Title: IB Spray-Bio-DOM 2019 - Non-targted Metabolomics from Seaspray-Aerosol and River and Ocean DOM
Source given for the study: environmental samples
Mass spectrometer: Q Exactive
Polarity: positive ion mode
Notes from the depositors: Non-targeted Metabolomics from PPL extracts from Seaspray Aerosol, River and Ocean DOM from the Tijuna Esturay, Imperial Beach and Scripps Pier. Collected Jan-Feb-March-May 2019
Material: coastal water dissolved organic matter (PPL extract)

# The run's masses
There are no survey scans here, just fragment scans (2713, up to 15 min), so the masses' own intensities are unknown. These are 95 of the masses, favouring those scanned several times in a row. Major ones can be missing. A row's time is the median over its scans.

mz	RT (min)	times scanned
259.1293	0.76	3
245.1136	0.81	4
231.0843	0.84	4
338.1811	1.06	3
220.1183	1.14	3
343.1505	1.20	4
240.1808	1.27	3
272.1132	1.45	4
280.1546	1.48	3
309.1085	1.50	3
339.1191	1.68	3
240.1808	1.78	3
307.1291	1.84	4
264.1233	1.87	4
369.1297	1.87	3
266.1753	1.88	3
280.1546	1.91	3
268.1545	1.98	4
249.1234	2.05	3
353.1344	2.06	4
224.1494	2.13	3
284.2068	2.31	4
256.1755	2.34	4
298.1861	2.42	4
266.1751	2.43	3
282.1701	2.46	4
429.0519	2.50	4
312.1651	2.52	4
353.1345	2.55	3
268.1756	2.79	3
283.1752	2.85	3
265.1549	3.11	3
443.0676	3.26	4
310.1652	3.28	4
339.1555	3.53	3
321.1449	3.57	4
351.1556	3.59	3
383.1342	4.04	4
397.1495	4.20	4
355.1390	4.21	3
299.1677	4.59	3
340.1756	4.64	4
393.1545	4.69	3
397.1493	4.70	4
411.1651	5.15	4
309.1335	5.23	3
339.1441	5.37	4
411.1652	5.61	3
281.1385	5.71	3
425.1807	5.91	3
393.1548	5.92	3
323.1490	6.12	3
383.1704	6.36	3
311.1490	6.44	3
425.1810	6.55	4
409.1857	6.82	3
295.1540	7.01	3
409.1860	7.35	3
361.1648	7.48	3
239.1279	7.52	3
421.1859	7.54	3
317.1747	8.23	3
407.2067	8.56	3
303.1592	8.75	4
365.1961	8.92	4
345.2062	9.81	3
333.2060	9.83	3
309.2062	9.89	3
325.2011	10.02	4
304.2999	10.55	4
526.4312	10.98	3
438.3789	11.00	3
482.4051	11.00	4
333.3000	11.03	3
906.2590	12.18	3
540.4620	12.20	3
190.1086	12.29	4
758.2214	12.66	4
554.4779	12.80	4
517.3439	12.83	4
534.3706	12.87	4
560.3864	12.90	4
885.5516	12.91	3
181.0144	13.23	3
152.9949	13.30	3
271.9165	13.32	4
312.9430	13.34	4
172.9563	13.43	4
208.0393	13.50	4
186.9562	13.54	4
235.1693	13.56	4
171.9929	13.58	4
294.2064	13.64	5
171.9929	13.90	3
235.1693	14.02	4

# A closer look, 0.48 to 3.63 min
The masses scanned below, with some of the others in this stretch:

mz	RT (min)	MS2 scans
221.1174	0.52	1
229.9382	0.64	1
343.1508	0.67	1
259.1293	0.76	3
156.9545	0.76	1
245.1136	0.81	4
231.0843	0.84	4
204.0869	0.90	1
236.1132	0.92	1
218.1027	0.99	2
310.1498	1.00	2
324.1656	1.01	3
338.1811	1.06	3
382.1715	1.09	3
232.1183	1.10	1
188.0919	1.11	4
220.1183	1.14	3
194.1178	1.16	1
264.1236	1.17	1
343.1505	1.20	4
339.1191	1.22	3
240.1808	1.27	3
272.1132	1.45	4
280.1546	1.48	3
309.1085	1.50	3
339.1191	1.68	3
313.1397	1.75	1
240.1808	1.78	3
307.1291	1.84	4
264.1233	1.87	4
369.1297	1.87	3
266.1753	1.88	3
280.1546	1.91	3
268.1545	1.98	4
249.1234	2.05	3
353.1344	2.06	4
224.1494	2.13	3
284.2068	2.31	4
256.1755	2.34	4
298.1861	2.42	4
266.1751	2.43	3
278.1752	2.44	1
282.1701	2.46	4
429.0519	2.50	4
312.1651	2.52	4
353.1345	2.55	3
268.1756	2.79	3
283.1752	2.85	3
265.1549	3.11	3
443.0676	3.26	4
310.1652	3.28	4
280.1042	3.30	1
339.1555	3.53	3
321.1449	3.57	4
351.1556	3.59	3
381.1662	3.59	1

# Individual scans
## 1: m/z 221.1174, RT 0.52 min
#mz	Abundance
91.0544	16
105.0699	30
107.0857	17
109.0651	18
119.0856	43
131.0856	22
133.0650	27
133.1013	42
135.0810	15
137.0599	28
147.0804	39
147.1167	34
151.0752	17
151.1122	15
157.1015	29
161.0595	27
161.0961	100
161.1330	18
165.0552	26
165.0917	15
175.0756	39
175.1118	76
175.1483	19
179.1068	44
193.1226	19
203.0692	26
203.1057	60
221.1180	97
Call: The ion is C13H17O3+. (p = 1.00).
Fragment ions: 91.0544: C7H7+; 105.0699: C8H9+; 107.0857: C8H11+; 109.0651: C7H9O+; 119.0856: C9H11+; 131.0856: C10H11+; 133.0650: C9H9O+; 133.1013: C10H13+; 135.0810: C9H11O+; 137.0599: C8H9O2+; 147.0804: C10H11O+; 147.1167: C11H15+; 151.0752: C9H11O2+; 151.1122: C10H15O+; 157.1015: C12H13+; 161.0595: C10H9O2+; 161.0961: C11H13O+; 165.0552: C9H9O3+; 165.0917: C10H13O2+; 175.0756: C11H11O2+; 175.1118: C12H15O+; 179.1068: C11H15O2+; 193.1226: C12H17O2+; 221.1180: C13H17O3+ precursor

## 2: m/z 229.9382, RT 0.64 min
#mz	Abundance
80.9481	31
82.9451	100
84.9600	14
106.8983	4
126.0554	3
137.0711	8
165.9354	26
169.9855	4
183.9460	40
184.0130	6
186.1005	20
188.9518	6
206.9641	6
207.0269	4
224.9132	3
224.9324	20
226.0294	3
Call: Reads as inorganic or metal-containing ion. (p = 0.65)

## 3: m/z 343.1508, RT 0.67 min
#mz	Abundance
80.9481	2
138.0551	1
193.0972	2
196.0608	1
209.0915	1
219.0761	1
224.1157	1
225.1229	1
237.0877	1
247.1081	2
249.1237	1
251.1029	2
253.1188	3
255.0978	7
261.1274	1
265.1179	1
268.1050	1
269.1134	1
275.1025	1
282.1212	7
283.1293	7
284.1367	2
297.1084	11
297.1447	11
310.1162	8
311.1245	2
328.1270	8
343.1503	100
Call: C15H23N2O7+; most likely C15H22N2O7 as [M+H]+. No structure assigned. (p = 1.00).
Fragment ions: 138.0551: C7H8NO2+; 193.0972: C10H13N2O2+; 196.0608: C9H10NO4+; 209.0915: C10H13N2O3+; 225.1229: C11H17N2O3+; 237.0877: C11H13N2O4+; 247.1081: C13H15N2O3+; 249.1237: C13H17N2O3+; 251.1029: C12H15N2O4+; 253.1188: C12H17N2O4+; 255.0978: C11H15N2O5+; 265.1179: C13H17N2O4+; 269.1134: C12H17N2O5+; 275.1025: C14H15N2O4+; 282.1212: C13H18N2O5+•; 283.1293: C13H19N2O5+; 284.1367: C13H20N2O5+•; 297.1084: C13H17N2O6+; 297.1447: C14H21N2O5+; 310.1162: C14H18N2O6+•; 311.1245: C14H19N2O6+; 328.1270: C14H20N2O7+•; 343.1503: C15H23N2O7+ precursor

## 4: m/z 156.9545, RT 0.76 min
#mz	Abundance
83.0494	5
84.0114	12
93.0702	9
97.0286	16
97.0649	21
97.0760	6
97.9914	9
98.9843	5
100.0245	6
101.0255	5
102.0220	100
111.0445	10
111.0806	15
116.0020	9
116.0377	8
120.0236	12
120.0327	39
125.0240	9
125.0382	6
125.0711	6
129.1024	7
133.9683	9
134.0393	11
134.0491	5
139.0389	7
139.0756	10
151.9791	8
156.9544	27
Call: No formula scored well. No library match.

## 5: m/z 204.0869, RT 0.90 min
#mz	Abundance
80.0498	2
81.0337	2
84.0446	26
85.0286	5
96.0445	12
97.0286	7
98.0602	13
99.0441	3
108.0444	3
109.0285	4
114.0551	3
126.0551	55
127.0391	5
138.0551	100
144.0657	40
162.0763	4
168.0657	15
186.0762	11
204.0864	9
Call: The ion is C8H14NO5+. Possibly formed in the source. (p = 1.00).
Fragment ions: 84.0446: C4H6NO+; 85.0286: C4H5O2+; 96.0445: C5H6NO+; 97.0286: C5H5O2+; 98.0602: C5H8NO+; 109.0285: C6H5O2+; 126.0551: C6H8NO2+; 127.0391: C6H7O3+; 138.0551: C7H8NO2+; 144.0657: C6H10NO3+; 168.0657: C8H10NO3+; 186.0762: C8H12NO4+; 204.0864: C8H14NO5+ precursor

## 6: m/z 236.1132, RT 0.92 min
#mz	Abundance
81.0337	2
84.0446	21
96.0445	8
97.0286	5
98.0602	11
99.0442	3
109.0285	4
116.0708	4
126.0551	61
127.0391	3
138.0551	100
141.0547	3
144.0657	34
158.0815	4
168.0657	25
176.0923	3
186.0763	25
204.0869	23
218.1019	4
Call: [M+H]+ of C9H17NO6; probably Methyl 2-acetamido-2-deoxy-glucopyranoside, COC1OC(CO)C(O)C(O)C1NC(C)=O or a near isomer. (p = 0.78).
Fragment ions: 84.0446: C4H6NO+; 96.0445: C5H6NO+; 97.0286: C5H5O2+; 98.0602: C5H8NO+; 109.0285: C6H5O2+; 126.0551: C6H8NO2+; 138.0551: C7H8NO2+; 144.0657: C6H10NO3+; 158.0815: C7H12NO3+; 168.0657: C8H10NO3+; 186.0763: C8H12NO4+; 204.0869: C8H14NO5+

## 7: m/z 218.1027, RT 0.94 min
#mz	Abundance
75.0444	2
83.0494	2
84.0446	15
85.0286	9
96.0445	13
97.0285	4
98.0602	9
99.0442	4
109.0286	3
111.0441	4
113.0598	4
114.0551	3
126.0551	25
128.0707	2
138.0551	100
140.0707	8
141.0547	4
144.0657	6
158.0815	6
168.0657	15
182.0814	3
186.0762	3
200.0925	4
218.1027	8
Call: Elutes with scan 6, and the two masses fit one molecule, C9H17NO6, as [M+H]+ there and [M+H-H2O]+ here. That would make the ion C9H16NO5+.
Fragment ions: 84.0446: C4H6NO+; 85.0286: C4H5O2+; 96.0445: C5H6NO+; 98.0602: C5H8NO+; 99.0442: C5H7O2+; 111.0441: C6H7O2+; 113.0598: C6H9O2+; 126.0551: C6H8NO2+; 138.0551: C7H8NO2+; 140.0707: C7H10NO2+; 144.0657: C6H10NO3+; 158.0815: C7H12NO3+; 168.0657: C8H10NO3+; 200.0925: C9H14NO4+; 218.1027: C9H16NO5+ precursor

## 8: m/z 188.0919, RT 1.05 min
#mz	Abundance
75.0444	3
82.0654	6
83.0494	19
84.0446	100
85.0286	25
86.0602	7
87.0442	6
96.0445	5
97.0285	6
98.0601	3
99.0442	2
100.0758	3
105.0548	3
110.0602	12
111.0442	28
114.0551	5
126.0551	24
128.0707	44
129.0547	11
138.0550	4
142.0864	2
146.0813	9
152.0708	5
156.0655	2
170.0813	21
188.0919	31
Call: The ion is C8H14NO4+. Possibly formed in the source. (p = 1.00).
Fragment ions: 82.0654: C5H8N+; 83.0494: C5H7O+; 84.0446: C4H6NO+; 85.0286: C4H5O2+; 86.0602: C4H8NO+; 87.0442: C4H7O2+; 96.0445: C5H6NO+; 97.0285: C5H5O2+; 110.0602: C6H8NO+; 111.0442: C6H7O2+; 114.0551: C5H8NO2+; 126.0551: C6H8NO2+; 128.0707: C6H10NO2+; 129.0547: C6H9O3+; 146.0813: C6H12NO3+; 152.0708: C8H10NO2+; 170.0813: C8H12NO3+; 188.0919: C8H14NO4+ precursor

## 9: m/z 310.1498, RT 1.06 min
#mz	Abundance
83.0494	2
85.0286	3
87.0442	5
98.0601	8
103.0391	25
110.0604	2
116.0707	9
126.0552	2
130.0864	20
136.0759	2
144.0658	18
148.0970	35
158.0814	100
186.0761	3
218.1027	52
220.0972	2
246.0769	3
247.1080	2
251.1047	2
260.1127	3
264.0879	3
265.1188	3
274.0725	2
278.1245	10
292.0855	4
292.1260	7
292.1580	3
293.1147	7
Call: C12H24NO8+; most likely C12H23NO8 as [M+H]+. No structure assigned. (p = 0.91).
Fragment ions: 87.0442: C4H7O2+; 98.0601: C5H8NO+; 103.0391: C4H7O3+; 116.0707: C5H10NO2+; 130.0864: C6H12NO2+; 144.0658: C6H10NO3+; 148.0970: C6H14NO3+; 158.0814: C7H12NO3+; 218.1027: C9H16NO5+; 278.1245: C11H20NO7+
Candidates for C12H23NO8 [M+H]+, with the chance of each: COC1OC(CC2(CO)NCC(O)C2O)C(O)C(O)C1O (7%); COC1OC(CN2CC(O)C(O)C2CO)C(O)C(O)C1O (5%); none of these (88%)

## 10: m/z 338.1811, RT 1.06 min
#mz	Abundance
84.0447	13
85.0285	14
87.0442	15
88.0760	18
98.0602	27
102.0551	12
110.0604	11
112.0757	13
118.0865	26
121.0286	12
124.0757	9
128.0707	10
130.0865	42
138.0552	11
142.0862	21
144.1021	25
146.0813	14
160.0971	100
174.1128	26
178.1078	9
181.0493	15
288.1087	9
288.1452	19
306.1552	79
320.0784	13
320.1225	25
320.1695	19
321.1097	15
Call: The ion is C14H28NO8+. (p = 1.00). Class: Organooxygen compounds.
Fragment ions: 84.0447: C4H6NO+; 85.0285: C4H5O2+; 87.0442: C4H7O2+; 88.0760: C4H10NO+; 98.0602: C5H8NO+; 102.0551: C4H8NO2+; 110.0604: C6H8NO+; 112.0757: C6H10NO+; 118.0865: C5H12NO2+; 121.0286: C7H5O2+; 124.0757: C7H10NO+; 128.0707: C6H10NO2+; 130.0865: C6H12NO2+; 138.0552: C7H8NO2+; 142.0862: C7H12NO2+; 144.1021: C7H14NO2+; 146.0813: C6H12NO3+; 160.0971: C7H14NO3+; 174.1128: C8H16NO3+; 178.1078: C7H16NO4+; 181.0493: C9H9O4+; 288.1452: C13H22NO6+; 306.1552: C13H24NO7+; 320.1695: C14H26NO7+

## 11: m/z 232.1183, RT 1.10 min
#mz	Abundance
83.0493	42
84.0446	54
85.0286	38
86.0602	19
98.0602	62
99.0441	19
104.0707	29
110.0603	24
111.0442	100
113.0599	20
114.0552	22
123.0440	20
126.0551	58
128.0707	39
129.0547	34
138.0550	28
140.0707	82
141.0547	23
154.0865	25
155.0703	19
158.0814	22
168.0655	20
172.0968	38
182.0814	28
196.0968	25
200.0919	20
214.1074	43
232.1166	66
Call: The ion is C10H18NO5+. This scan alone may not settle the call. (p = 0.98).
Fragment ions: 83.0493: C5H7O+; 84.0446: C4H6NO+; 85.0286: C4H5O2+; 86.0602: C4H8NO+; 98.0602: C5H8NO+; 99.0441: C5H7O2+; 104.0707: C4H10NO2+; 110.0603: C6H8NO+; 111.0442: C6H7O2+; 113.0599: C6H9O2+; 114.0552: C5H8NO2+; 123.0440: C7H7O2+; 126.0551: C6H8NO2+; 128.0707: C6H10NO2+; 129.0547: C6H9O3+; 138.0550: C7H8NO2+; 140.0707: C7H10NO2+; 141.0547: C7H9O3+; 154.0865: C8H12NO2+; 155.0703: C8H11O3+; 158.0814: C7H12NO3+; 168.0655: C8H10NO3+; 172.0968: C8H14NO3+; 182.0814: C9H12NO3+; 196.0968: C10H14NO3+; 200.0919: C9H14NO4+; 214.1074: C10H16NO4+; 232.1166: C10H18NO5+ precursor

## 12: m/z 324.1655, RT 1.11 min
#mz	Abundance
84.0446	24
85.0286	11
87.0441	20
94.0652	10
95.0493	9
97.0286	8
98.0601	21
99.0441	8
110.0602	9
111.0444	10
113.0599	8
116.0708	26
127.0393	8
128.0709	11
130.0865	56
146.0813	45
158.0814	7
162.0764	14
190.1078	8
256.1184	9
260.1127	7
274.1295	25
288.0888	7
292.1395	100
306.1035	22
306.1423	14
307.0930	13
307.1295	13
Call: C13H26NO8+; most likely C13H25NO8 as [M+H]+. No structure assigned. (p = 0.95).
Fragment ions: 84.0446: C4H6NO+; 85.0286: C4H5O2+; 87.0441: C4H7O2+; 94.0652: C6H8N+; 95.0493: C6H7O+; 97.0286: C5H5O2+; 98.0601: C5H8NO+; 99.0441: C5H7O2+; 110.0602: C6H8NO+; 111.0444: C6H7O2+; 113.0599: C6H9O2+; 116.0708: C5H10NO2+; 127.0393: C6H7O3+; 128.0709: C6H10NO2+; 130.0865: C6H12NO2+; 146.0813: C6H12NO3+; 158.0814: C7H12NO3+; 162.0764: C6H12NO4+; 190.1078: C8H16NO4+; 256.1184: C12H18NO5+; 260.1127: C11H18NO6+; 274.1295: C12H20NO6+; 292.1395: C12H22NO7+

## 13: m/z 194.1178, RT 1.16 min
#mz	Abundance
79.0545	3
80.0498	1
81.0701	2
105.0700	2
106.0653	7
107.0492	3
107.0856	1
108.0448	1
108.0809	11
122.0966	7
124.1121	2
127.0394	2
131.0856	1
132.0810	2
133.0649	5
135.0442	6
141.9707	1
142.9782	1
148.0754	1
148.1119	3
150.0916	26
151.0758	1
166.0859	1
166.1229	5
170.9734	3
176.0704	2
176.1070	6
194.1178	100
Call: The ion is C11H16NO2+. (p = 1.00).
Fragment ions: 79.0545: C6H7+; 80.0498: C5H6N+; 81.0701: C6H9+; 105.0700: C8H9+; 106.0653: C7H8N+; 107.0492: C7H7O+; 107.0856: C8H11+; 108.0448: C6H6NO+; 108.0809: C7H10N+; 122.0966: C8H12N+; 124.1121: C8H14N+; 131.0856: C10H11+; 132.0810: C9H10N+; 133.0649: C9H9O+; 135.0442: C8H7O2+; 148.0754: C9H10NO+; 148.1119: C10H14N+; 150.0916: C9H12NO+; 151.0758: C9H11O2+; 166.0859: C9H12NO2+; 166.1229: C10H16NO+; 176.1070: C11H14NO+; 194.1178: C11H16NO2+ precursor

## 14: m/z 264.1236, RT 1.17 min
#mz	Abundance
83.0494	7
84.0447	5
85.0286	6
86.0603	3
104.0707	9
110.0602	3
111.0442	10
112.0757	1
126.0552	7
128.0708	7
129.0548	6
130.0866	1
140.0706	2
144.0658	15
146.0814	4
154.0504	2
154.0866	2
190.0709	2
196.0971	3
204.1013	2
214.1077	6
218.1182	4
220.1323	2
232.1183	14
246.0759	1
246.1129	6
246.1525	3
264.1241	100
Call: The ion is C14H18NO4+. (p = 1.00).
Fragment ions: 83.0494: C5H7O+; 84.0447: C4H6NO+; 85.0286: C4H5O2+; 86.0603: C4H8NO+; 104.0707: C4H10NO2+; 110.0602: C6H8NO+; 111.0442: C6H7O2+; 112.0757: C6H10NO+; 126.0552: C6H8NO2+; 128.0708: C6H10NO2+; 129.0548: C6H9O3+; 130.0866: C6H12NO2+; 140.0706: C7H10NO2+; 144.0658: C6H10NO3+; 146.0814: C6H12NO3+; 154.0504: C7H8NO3+; 154.0866: C8H12NO2+; 196.0971: C10H14NO3+; 204.1013: C12H14NO2+; 214.1077: C10H16NO4+; 218.1182: C13H16NO2+; 246.1129: C14H16NO3+; 264.1241: C14H18NO4+ precursor

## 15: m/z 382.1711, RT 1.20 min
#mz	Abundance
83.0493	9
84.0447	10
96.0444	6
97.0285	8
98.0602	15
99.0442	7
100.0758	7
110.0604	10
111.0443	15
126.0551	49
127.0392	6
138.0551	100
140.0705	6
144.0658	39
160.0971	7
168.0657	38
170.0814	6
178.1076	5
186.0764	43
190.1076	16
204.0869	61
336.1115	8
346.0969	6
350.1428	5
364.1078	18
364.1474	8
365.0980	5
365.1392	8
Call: Tentatively alpha-Fucp-(1->3)-GlcpNAcOMe, COC1OC(CO)C(O)C(OC2OC(C)C(O)C(O)C2O)C1NC(C)=O or a related isomer (C15H27NO10, [M+H]+). (p = 0.50).
Fragment ions: 83.0493: C5H7O+; 84.0447: C4H6NO+; 96.0444: C5H6NO+; 97.0285: C5H5O2+; 98.0602: C5H8NO+; 99.0442: C5H7O2+; 100.0758: C5H10NO+; 110.0604: C6H8NO+; 111.0443: C6H7O2+; 126.0551: C6H8NO2+; 127.0392: C6H7O3+; 138.0551: C7H8NO2+; 140.0705: C7H10NO2+; 144.0658: C6H10NO3+; 160.0971: C7H14NO3+; 168.0657: C8H10NO3+; 170.0814: C8H12NO3+; 178.1076: C7H16NO4+; 186.0764: C8H12NO4+; 190.1076: C8H16NO4+; 204.0869: C8H14NO5+

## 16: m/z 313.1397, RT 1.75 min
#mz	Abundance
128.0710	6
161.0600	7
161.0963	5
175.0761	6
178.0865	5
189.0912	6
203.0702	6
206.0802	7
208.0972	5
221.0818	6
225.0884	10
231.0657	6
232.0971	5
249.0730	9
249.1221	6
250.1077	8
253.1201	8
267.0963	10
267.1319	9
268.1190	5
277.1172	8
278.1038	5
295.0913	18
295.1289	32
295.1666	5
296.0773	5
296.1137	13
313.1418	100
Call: Mass differences fit NH3 to 296.1137, H2O to 295.1289, H2O + NH3 to 278.1038, CH3NO to 268.1190. Small ions: 128.0710 C6H10NO2+. No formula scored well. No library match.

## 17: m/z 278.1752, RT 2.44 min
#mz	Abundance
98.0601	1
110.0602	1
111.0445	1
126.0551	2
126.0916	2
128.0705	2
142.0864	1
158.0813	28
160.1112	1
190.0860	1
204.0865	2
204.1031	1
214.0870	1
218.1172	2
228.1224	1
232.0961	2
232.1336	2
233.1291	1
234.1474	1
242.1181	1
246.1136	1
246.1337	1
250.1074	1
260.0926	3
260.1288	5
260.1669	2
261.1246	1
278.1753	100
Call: C16H24NO3+; most likely C16H23NO3 as [M+H]+. No structure assigned. (p = 0.71).
Fragment ions: 98.0601: C5H8NO+; 110.0602: C6H8NO+; 111.0445: C6H7O2+; 126.0551: C6H8NO2+; 126.0916: C7H12NO+; 128.0705: C6H10NO2+; 142.0864: C7H12NO2+; 158.0813: C7H12NO3+; 160.1112: C11H14N+; 190.0860: C11H12NO2+; 218.1172: C13H16NO2+; 232.1336: C14H18NO2+; 278.1753: C16H24NO3+ precursor

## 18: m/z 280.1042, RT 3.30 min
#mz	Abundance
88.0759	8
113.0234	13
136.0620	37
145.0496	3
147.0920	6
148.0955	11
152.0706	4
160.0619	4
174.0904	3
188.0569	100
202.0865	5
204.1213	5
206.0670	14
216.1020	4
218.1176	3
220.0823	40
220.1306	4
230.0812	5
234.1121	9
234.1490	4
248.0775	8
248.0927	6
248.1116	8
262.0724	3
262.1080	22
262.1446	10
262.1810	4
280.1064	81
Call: Mass differences fit C2H4O2 to 220.0823. Formula candidates: C11H14N5O4+, score 0.87. Top candidate: [M+H]+ of C11H13N5O4. Under C11H14N5O4+: peaks explained: 248.0775 C10H10N5O3+, 220.0823 C9H10N5O2+, 206.0670 C8H8N5O2+, 188.0569 C8H6N5O+, 147.0920 C9H11N2+, 136.0620 C5H6N5+, 113.0234 C5H5O3+, 88.0759 C4H10NO+. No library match.

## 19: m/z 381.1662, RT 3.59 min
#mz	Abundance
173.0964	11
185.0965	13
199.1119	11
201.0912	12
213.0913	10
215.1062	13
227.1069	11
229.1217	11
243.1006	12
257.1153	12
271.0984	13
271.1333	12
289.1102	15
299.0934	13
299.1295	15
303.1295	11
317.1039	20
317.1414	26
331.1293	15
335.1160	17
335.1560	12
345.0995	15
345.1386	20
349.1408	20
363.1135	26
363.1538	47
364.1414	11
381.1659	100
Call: Tentative composition C18H25N2O7+. Another ion of the same compound would help confirm this.

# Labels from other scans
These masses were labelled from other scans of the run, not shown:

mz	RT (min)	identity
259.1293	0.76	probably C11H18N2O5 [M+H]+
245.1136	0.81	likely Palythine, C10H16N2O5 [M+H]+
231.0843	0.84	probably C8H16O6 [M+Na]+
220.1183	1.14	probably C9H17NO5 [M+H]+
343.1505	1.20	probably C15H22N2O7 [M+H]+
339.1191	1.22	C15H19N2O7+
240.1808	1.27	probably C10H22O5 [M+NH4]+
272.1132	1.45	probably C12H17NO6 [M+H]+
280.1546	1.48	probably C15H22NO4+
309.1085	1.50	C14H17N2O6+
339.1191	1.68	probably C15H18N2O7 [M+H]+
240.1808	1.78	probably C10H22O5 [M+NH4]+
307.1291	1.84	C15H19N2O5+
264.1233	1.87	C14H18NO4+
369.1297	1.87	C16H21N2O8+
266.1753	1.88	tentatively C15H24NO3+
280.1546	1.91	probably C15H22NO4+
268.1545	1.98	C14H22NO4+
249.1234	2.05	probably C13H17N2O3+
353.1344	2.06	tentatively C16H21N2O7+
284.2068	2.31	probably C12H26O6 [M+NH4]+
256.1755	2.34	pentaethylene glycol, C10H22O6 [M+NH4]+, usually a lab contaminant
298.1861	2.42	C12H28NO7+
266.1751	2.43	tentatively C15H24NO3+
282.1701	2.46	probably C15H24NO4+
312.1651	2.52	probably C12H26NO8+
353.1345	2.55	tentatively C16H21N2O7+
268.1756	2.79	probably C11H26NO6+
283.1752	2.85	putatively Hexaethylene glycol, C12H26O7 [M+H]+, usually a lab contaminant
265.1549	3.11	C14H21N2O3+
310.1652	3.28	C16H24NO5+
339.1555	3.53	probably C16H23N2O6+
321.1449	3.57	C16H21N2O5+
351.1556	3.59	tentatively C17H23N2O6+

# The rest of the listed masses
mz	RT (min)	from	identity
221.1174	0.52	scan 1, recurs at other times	C13H17O3+ (perhaps background, or a peak's tail)
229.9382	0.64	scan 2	probably an inorganic or metal-containing ion
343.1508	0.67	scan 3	probably C15H22N2O7 [M+H]+
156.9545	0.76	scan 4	unlabelled
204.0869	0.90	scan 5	C8H14NO5+
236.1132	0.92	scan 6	likely Methyl 2-acetamido-2-deoxy-glucopyranoside or an isomer, C9H17NO6 [M+H]+
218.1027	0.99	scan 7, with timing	probably [M+H-H2O]+ of the molecule that gives 236.1132 (likely Methyl 2-acetamido-2-deoxy-glucopyranoside or an isomer)
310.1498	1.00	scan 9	probably C12H23NO8 [M+H]+
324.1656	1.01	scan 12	probably C13H25NO8 [M+H]+
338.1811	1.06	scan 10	C14H28NO8+
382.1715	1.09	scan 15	tentatively alpha-Fucp-(1->3)-GlcpNAcOMe or an isomer, C15H27NO10 [M+H]+
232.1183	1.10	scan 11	probably C10H18NO5+
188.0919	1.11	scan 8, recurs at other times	C8H14NO4+ (perhaps background, or a peak's tail)
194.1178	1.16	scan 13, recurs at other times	C11H16NO2+ (perhaps background, or a peak's tail)
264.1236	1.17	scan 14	C14H18NO4+
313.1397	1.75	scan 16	unlabelled
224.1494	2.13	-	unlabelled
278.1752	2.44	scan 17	probably C16H23NO3 [M+H]+
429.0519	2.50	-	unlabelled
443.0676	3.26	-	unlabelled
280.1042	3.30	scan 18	unlabelled
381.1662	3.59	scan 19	tentatively C18H25N2O7+

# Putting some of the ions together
- At 0.92 min, 2 masses probably come from one molecule, likely Methyl 2-acetamido-2-deoxy-glucopyranoside or an isomer (C9H17NO6): 236.1132 [M+H]+ and 218.1027 [M+H-H2O]+.